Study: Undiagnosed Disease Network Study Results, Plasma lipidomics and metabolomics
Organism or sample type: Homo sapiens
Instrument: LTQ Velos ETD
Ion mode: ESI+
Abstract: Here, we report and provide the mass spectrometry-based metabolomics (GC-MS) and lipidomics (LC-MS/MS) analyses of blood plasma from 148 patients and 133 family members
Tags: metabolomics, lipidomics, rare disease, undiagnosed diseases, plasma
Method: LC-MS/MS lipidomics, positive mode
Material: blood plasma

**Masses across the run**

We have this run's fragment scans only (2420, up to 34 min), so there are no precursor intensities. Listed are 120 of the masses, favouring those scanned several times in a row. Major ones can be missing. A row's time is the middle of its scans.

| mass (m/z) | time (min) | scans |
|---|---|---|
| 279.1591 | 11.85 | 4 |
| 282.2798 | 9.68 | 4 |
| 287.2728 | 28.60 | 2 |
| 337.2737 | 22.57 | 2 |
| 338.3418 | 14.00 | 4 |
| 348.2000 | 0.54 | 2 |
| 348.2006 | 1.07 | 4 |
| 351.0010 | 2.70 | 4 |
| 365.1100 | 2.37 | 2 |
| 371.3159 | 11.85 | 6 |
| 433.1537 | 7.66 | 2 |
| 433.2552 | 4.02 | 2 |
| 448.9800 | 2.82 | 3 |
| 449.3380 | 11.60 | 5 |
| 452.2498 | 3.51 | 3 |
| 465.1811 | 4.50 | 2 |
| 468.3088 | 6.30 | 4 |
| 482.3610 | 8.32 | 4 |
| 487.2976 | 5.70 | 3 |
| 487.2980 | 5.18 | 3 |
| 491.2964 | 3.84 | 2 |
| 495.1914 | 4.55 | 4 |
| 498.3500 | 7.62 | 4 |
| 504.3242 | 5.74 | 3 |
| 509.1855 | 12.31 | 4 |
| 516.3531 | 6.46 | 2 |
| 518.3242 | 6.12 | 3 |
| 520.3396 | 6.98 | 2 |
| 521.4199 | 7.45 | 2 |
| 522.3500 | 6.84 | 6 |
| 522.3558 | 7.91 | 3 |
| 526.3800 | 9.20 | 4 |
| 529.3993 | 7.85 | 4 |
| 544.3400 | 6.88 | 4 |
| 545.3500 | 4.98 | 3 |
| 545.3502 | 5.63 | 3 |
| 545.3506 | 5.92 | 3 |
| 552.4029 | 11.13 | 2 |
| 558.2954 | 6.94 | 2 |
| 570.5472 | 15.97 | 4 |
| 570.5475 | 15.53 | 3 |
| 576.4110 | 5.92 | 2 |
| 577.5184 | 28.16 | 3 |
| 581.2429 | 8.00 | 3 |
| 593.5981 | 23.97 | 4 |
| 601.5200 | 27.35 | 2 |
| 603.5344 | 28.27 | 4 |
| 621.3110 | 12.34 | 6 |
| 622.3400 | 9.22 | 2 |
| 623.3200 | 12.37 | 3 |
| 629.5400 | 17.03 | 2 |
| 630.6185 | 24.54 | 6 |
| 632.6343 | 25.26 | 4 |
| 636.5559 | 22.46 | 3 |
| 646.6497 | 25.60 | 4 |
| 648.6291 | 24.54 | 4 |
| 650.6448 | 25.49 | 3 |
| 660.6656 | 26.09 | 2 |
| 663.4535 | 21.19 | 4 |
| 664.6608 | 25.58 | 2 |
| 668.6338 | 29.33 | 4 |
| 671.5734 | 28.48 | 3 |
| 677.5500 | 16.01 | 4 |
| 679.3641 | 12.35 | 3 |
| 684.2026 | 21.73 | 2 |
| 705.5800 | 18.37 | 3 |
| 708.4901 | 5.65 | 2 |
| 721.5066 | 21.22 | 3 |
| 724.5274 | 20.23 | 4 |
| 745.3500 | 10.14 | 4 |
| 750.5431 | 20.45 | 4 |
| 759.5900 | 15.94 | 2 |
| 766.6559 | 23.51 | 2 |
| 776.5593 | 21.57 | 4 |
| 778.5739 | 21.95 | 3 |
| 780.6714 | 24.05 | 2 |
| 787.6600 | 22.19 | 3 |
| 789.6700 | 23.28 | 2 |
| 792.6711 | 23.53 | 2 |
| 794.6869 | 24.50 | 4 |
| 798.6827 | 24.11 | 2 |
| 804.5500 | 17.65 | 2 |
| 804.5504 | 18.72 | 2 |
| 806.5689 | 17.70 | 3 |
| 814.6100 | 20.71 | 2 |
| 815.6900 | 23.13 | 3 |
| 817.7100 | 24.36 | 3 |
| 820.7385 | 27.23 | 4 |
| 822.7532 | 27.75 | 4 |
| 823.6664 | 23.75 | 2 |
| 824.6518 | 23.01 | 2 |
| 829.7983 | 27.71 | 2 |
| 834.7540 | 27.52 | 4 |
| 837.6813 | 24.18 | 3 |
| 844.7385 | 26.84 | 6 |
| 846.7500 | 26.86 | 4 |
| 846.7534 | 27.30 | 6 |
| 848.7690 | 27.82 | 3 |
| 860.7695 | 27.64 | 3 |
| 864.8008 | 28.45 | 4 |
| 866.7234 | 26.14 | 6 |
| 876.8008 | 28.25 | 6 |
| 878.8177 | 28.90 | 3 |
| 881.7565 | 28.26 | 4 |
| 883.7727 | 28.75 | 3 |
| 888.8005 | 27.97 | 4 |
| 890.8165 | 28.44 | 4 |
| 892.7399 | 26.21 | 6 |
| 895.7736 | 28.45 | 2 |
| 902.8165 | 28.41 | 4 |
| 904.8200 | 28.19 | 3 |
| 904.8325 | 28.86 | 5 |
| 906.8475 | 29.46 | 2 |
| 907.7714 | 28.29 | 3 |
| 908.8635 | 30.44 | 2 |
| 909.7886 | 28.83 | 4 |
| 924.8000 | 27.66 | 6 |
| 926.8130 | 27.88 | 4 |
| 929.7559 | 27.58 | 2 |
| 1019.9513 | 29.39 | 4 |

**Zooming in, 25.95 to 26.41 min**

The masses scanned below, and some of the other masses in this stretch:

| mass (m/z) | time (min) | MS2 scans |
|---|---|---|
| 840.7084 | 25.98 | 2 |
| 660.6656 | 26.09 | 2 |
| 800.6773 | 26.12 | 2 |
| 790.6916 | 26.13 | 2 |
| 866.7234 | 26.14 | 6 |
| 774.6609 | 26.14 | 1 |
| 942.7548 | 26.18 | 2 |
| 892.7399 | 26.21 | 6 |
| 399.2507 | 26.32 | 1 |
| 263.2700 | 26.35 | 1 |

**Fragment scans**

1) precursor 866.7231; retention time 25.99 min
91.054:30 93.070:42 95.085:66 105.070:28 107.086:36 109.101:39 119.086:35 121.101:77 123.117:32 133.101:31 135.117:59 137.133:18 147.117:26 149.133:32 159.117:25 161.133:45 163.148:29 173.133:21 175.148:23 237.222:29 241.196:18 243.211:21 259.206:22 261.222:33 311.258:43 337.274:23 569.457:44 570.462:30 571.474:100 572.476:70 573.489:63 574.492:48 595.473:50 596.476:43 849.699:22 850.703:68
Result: Lipid: TG 52:7 (C55H92O6, [M+NH4]+).
Annotated peaks:
  850.703 = C55H94O6+•
  849.699 = C55H93O6+ (NH3 lost)
  595.473 = C39H63O4+
  573.489 = C37H65O4+
  571.474 = C37H63O4+
  569.457 = C37H61O4+
  337.274 = C21H37O3+
  311.258 = C19H35O3+
  261.222 = C18H29O+
  259.206 = C18H27O+
  243.211 = C18H27+
  241.196 = C18H25+
  237.222 = C16H29O+
  175.148 = C13H19+
  173.133 = C13H17+
  163.148 = C12H19+
  161.133 = C12H17+
  159.117 = C12H15+
  149.133 = C11H17+
  147.117 = C11H15+
  137.133 = C10H17+
  135.117 = C10H15+
  133.101 = C10H13+
  123.117 = C9H15+
  121.101 = C9H13+
  119.086 = C9H11+
  109.101 = C8H13+
  107.086 = C8H11+
  105.070 = C8H9+
  95.085 = C7H11+
  93.070 = C7H9+
  91.054 = C7H7+

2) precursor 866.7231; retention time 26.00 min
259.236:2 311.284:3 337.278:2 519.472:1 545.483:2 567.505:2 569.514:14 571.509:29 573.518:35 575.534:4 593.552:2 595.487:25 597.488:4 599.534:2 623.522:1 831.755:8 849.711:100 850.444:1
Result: Best ion formula, uncertain: C55H96NO6+. Much of the strong signal is not assigned to this ion.

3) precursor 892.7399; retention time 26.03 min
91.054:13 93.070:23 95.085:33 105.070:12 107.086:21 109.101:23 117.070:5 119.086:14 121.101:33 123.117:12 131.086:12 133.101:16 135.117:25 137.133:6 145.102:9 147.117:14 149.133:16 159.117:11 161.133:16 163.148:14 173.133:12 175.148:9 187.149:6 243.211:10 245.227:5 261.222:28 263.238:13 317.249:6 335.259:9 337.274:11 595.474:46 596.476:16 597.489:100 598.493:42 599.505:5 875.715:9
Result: [M+NH4]+ of TG 54:8, C57H94O6 (rule-based lipid annotation).
Annotated peaks:
  875.715 = C57H95O6+ (NH3 lost)
  599.505 = C39H67O4+
  597.489 = C39H65O4+
  595.474 = C39H63O4+
  337.274 = C21H37O3+
  335.259 = C21H35O3+
  317.249 = C21H33O2+
  263.238 = C18H31O+
  261.222 = C18H29O+
  245.227 = C18H29+
  243.211 = C18H27+
  187.149 = C14H19+
  175.148 = C13H19+
  173.133 = C13H17+
  163.148 = C12H19+
  161.133 = C12H17+
  159.117 = C12H15+
  149.133 = C11H17+
  147.117 = C11H15+
  145.102 = C11H13+
  137.133 = C10H17+
  135.117 = C10H15+
  133.101 = C10H13+
  131.086 = C10H11+
  123.117 = C9H15+
  121.101 = C9H13+
  119.086 = C9H11+
  117.070 = C9H9+
  109.101 = C8H13+
  107.086 = C8H11+
  105.070 = C8H9+
  95.085 = C7H11+
  93.070 = C7H9+
  91.054 = C7H7+

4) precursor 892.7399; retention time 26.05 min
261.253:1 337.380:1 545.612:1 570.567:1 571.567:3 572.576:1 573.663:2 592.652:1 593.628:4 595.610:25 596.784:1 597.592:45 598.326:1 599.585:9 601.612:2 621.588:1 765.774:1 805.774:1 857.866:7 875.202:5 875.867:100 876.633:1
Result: Best ion formula, uncertain: C57H98NO6+. This scan alone may not settle the call. Much of the strong signal is not assigned to this ion.

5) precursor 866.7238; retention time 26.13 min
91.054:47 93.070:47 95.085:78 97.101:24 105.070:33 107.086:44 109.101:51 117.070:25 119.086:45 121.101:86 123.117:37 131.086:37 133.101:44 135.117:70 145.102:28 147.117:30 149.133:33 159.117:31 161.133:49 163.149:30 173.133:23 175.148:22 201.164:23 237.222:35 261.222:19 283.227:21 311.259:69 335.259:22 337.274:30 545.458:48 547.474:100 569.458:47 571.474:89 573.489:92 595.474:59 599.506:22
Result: triacylglycerol; TG 52:7; C55H92O6; [M+NH4]+. Only the total of carbons and double bonds is known.
Annotated peaks:
  599.506 = C39H67O4+
  595.474 = C39H63O4+
  573.489 = C37H65O4+
  571.474 = C37H63O4+
  569.458 = C37H61O4+
  547.474 = C35H63O4+
  545.458 = C35H61O4+
  337.274 = C21H37O3+
  335.259 = C21H35O3+
  311.259 = C19H35O3+
  283.227 = C17H31O3+
  261.222 = C18H29O+
  237.222 = C16H29O+
  201.164 = C15H21+
  175.148 = C13H19+
  173.133 = C13H17+
  163.149 = C12H19+
  161.133 = C12H17+
  159.117 = C12H15+
  149.133 = C11H17+
  147.117 = C11H15+
  145.102 = C11H13+
  135.117 = C10H15+
  133.101 = C10H13+
  131.086 = C10H11+
  123.117 = C9H15+
  121.101 = C9H13+
  119.086 = C9H11+
  117.070 = C9H9+
  109.101 = C8H13+
  107.086 = C8H11+
  105.070 = C8H9+
  97.101 = C7H13+
  95.085 = C7H11+
  93.070 = C7H9+
  91.054 = C7H7+

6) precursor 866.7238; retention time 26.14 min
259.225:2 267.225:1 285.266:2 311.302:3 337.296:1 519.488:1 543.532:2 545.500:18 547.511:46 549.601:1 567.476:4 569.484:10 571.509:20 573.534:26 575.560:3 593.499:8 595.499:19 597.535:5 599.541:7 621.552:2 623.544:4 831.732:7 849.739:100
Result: Best ion formula, uncertain: C55H96NO6+. Likely class: Glycerolipids.
Annotated peaks:
  599.541 = C40H71O3+
  595.499 = C39H65NO3+•
  571.509 = C38H67O3+
  547.511 = C36H67O3+

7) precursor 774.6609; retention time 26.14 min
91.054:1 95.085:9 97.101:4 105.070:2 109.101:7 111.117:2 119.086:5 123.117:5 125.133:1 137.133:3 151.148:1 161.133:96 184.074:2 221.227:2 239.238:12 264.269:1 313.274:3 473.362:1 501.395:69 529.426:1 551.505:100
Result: C48H88NO6+; most likely C48H84O6 as [M+NH4]+. No structure assigned. Likely class: Glycerolipids.
Annotated peaks:
  551.505 = C35H67O4+
  501.395 = C32H53O4+
  239.238 = C16H31O+
  161.133 = C12H17+
  123.117 = C9H15+
  119.086 = C9H11+
  109.101 = C8H13+
  95.085 = C7H11+

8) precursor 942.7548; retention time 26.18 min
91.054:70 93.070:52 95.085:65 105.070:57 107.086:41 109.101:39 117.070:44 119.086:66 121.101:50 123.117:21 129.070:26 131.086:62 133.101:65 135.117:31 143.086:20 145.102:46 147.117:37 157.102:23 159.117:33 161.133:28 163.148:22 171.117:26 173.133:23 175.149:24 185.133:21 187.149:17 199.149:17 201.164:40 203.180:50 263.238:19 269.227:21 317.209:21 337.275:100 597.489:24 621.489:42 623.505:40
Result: triacylglycerol; TG 58:11; C61H96O6; [M+NH4]+.
Annotated peaks:
  623.505 = C41H67O4+
  621.489 = C41H65O4+
  597.489 = C39H65O4+
  337.275 = C21H37O3+
  269.227 = C20H29+
  263.238 = C18H31O+
  203.180 = C15H23+
  201.164 = C15H21+
  199.149 = C15H19+
  187.149 = C14H19+
  185.133 = C14H17+
  175.149 = C13H19+
  173.133 = C13H17+
  171.117 = C13H15+
  163.148 = C12H19+
  161.133 = C12H17+
  159.117 = C12H15+
  157.102 = C12H13+
  147.117 = C11H15+
  145.102 = C11H13+
  143.086 = C11H11+
  135.117 = C10H15+
  133.101 = C10H13+
  131.086 = C10H11+
  129.070 = C10H9+
  123.117 = C9H15+
  121.101 = C9H13+
  119.086 = C9H11+
  117.070 = C9H9+
  109.101 = C8H13+
  107.086 = C8H11+
  105.070 = C8H9+
  95.085 = C7H11+
  93.070 = C7H9+
  91.054 = C7H7+

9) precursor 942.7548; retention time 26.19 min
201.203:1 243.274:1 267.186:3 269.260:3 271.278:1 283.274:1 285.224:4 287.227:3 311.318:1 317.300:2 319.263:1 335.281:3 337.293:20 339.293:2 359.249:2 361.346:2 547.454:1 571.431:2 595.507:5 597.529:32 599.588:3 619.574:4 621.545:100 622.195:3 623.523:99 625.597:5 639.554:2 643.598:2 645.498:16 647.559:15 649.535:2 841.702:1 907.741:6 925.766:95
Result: Best ion formula, uncertain: C61H100NO6+.
Annotated peaks:
  645.498 = C39H67NO6+•
  623.523 = C38H71O6+
  621.545 = C39H73O5+
  597.529 = C43H67N+•
  595.507 = C40H67O3+

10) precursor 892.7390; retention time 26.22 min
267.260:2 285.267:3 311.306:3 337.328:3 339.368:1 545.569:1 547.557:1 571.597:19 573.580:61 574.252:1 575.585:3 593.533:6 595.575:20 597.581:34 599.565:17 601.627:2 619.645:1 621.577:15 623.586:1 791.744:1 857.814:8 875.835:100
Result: Best ion formula, uncertain: C57H98NO6+. This scan alone may not settle the call.

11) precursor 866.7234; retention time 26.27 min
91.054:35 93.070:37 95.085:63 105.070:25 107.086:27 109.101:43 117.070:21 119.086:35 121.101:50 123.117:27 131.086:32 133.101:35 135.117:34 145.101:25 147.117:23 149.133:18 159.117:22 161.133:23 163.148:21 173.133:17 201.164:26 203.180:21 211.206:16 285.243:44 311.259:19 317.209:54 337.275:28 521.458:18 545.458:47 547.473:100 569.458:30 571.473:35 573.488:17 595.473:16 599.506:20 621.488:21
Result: triacylglycerol; TG 52:7; C55H92O6; [M+NH4]+. Sum composition; the individual chains are not resolved.
Annotated peaks:
  621.488 = C41H65O4+
  599.506 = C39H67O4+
  595.473 = C39H63O4+
  573.488 = C37H65O4+
  571.473 = C37H63O4+
  569.458 = C37H61O4+
  547.473 = C35H63O4+
  545.458 = C35H61O4+
  521.458 = C33H61O4+
  337.275 = C21H37O3+
  311.259 = C19H35O3+
  285.243 = C17H33O3+
  211.206 = C14H27O+
  203.180 = C15H23+
  201.164 = C15H21+
  173.133 = C13H17+
  163.148 = C12H19+
  161.133 = C12H17+
  159.117 = C12H15+
  149.133 = C11H17+
  147.117 = C11H15+
  145.101 = C11H13+
  135.117 = C10H15+
  133.101 = C10H13+
  131.086 = C10H11+
  123.117 = C9H15+
  121.101 = C9H13+
  119.086 = C9H11+
  117.070 = C9H9+
  109.101 = C8H13+
  107.086 = C8H11+
  105.070 = C8H9+
  95.085 = C7H11+
  93.070 = C7H9+
  91.054 = C7H7+

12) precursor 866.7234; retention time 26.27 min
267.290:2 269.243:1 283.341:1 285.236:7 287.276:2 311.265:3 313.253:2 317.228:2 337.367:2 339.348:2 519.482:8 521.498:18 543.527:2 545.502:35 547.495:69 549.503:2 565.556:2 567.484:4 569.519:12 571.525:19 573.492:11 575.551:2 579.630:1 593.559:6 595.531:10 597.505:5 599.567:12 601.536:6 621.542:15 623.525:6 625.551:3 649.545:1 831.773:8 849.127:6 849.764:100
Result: Best ion formula, uncertain: C55H96NO6+. Likely class: Glycerolipids.
Annotated peaks:
  623.525 = C38H71O6+
  601.536 = C43H69O+
  599.567 = C40H73NO2+•
  595.531 = C37H71O5+
  573.492 = C40H63NO+•
  571.525 = C42H67+
  569.519 = C38H67NO2+•
  547.495 = C32H67O6+
  521.498 = C37H63N+•

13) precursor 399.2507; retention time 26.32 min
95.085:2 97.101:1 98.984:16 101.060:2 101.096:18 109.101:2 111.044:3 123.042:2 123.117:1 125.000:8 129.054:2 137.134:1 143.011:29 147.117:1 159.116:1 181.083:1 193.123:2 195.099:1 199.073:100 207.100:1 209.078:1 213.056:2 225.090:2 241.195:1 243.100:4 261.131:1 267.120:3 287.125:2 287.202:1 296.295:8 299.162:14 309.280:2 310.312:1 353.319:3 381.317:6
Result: C18H39O7P, [M+H]+: Tri(butoxyethyl)phosphate or an isomer (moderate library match). CCCCOCCOP(=O)(OCCOCCCC)OCCOCCCC. Compound class: Organic phosphoric acids and derivatives.
Annotated peaks:
  299.162 = C12H28O6P+ (C6H12O lost)
  243.100 = C8H20O6P+ (C10H20O lost)
  225.090 = C8H18O5P+ (C10H22O2 lost)
  199.073 = C6H16O5P+
  143.011 = C2H8O5P+
  125.000 = C2H6O4P+

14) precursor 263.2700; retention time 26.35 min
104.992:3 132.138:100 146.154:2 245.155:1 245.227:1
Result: Best ion formula, uncertain: C14H35N2O2+.
Annotated peaks:
  132.138 = C7H18NO+ (C7H17NO lost)

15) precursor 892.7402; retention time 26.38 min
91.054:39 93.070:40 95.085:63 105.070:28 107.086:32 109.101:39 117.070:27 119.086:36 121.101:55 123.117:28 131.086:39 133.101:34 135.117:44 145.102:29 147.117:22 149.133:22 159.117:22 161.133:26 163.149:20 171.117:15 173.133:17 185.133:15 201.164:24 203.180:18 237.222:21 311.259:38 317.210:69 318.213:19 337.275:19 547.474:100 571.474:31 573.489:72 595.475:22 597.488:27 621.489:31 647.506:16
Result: triacylglycerol; TG 54:8; C57H94O6; [M+NH4]+.
Annotated peaks:
  647.506 = C43H67O4+
  621.489 = C41H65O4+
  597.488 = C39H65O4+
  595.475 = C39H63O4+
  573.489 = C37H65O4+
  571.474 = C37H63O4+
  547.474 = C35H63O4+
  337.275 = C21H37O3+
  311.259 = C19H35O3+
  237.222 = C16H29O+
  203.180 = C15H23+
  201.164 = C15H21+
  185.133 = C14H17+
  173.133 = C13H17+
  171.117 = C13H15+
  163.149 = C12H19+
  161.133 = C12H17+
  159.117 = C12H15+
  149.133 = C11H17+
  147.117 = C11H15+
  145.102 = C11H13+
  135.117 = C10H15+
  133.101 = C10H13+
  131.086 = C10H11+
  123.117 = C9H15+
  121.101 = C9H13+
  119.086 = C9H11+
  117.070 = C9H9+
  109.101 = C8H13+
  107.086 = C8H11+
  105.070 = C8H9+
  95.085 = C7H11+
  93.070 = C7H9+
  91.054 = C7H7+

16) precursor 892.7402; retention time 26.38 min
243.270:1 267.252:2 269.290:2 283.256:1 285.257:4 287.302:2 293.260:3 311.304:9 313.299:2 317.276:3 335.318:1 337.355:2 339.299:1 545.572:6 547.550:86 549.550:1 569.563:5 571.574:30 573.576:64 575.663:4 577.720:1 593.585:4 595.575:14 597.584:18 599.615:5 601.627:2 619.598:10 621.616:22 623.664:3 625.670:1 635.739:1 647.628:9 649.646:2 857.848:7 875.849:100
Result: Best ion formula, uncertain: C57H98NO6+.

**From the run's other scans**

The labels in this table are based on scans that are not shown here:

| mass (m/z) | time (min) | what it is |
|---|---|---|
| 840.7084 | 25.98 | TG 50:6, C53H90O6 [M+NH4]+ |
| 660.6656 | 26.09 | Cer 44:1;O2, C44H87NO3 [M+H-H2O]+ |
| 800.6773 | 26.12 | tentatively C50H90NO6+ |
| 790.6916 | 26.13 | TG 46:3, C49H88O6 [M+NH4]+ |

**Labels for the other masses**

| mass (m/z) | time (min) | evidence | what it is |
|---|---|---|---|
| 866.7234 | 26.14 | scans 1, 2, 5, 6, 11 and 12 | TG 52:7, C55H92O6 [M+NH4]+ |
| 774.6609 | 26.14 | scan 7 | probably C48H84O6 [M+NH4]+ |
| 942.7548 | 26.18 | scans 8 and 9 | TG 58:11, C61H96O6 [M+NH4]+ |
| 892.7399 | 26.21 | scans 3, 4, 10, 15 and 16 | TG 54:8, C57H94O6 [M+NH4]+ |
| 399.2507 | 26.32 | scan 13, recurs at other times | tentatively Tri(butoxyethyl)phosphate or an isomer, C18H39O7P [M+H]+, usually a lab contaminant (perhaps background, or a peak's tail) |
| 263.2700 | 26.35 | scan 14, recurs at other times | tentatively C14H35N2O2+ (perhaps background, or a peak's tail) |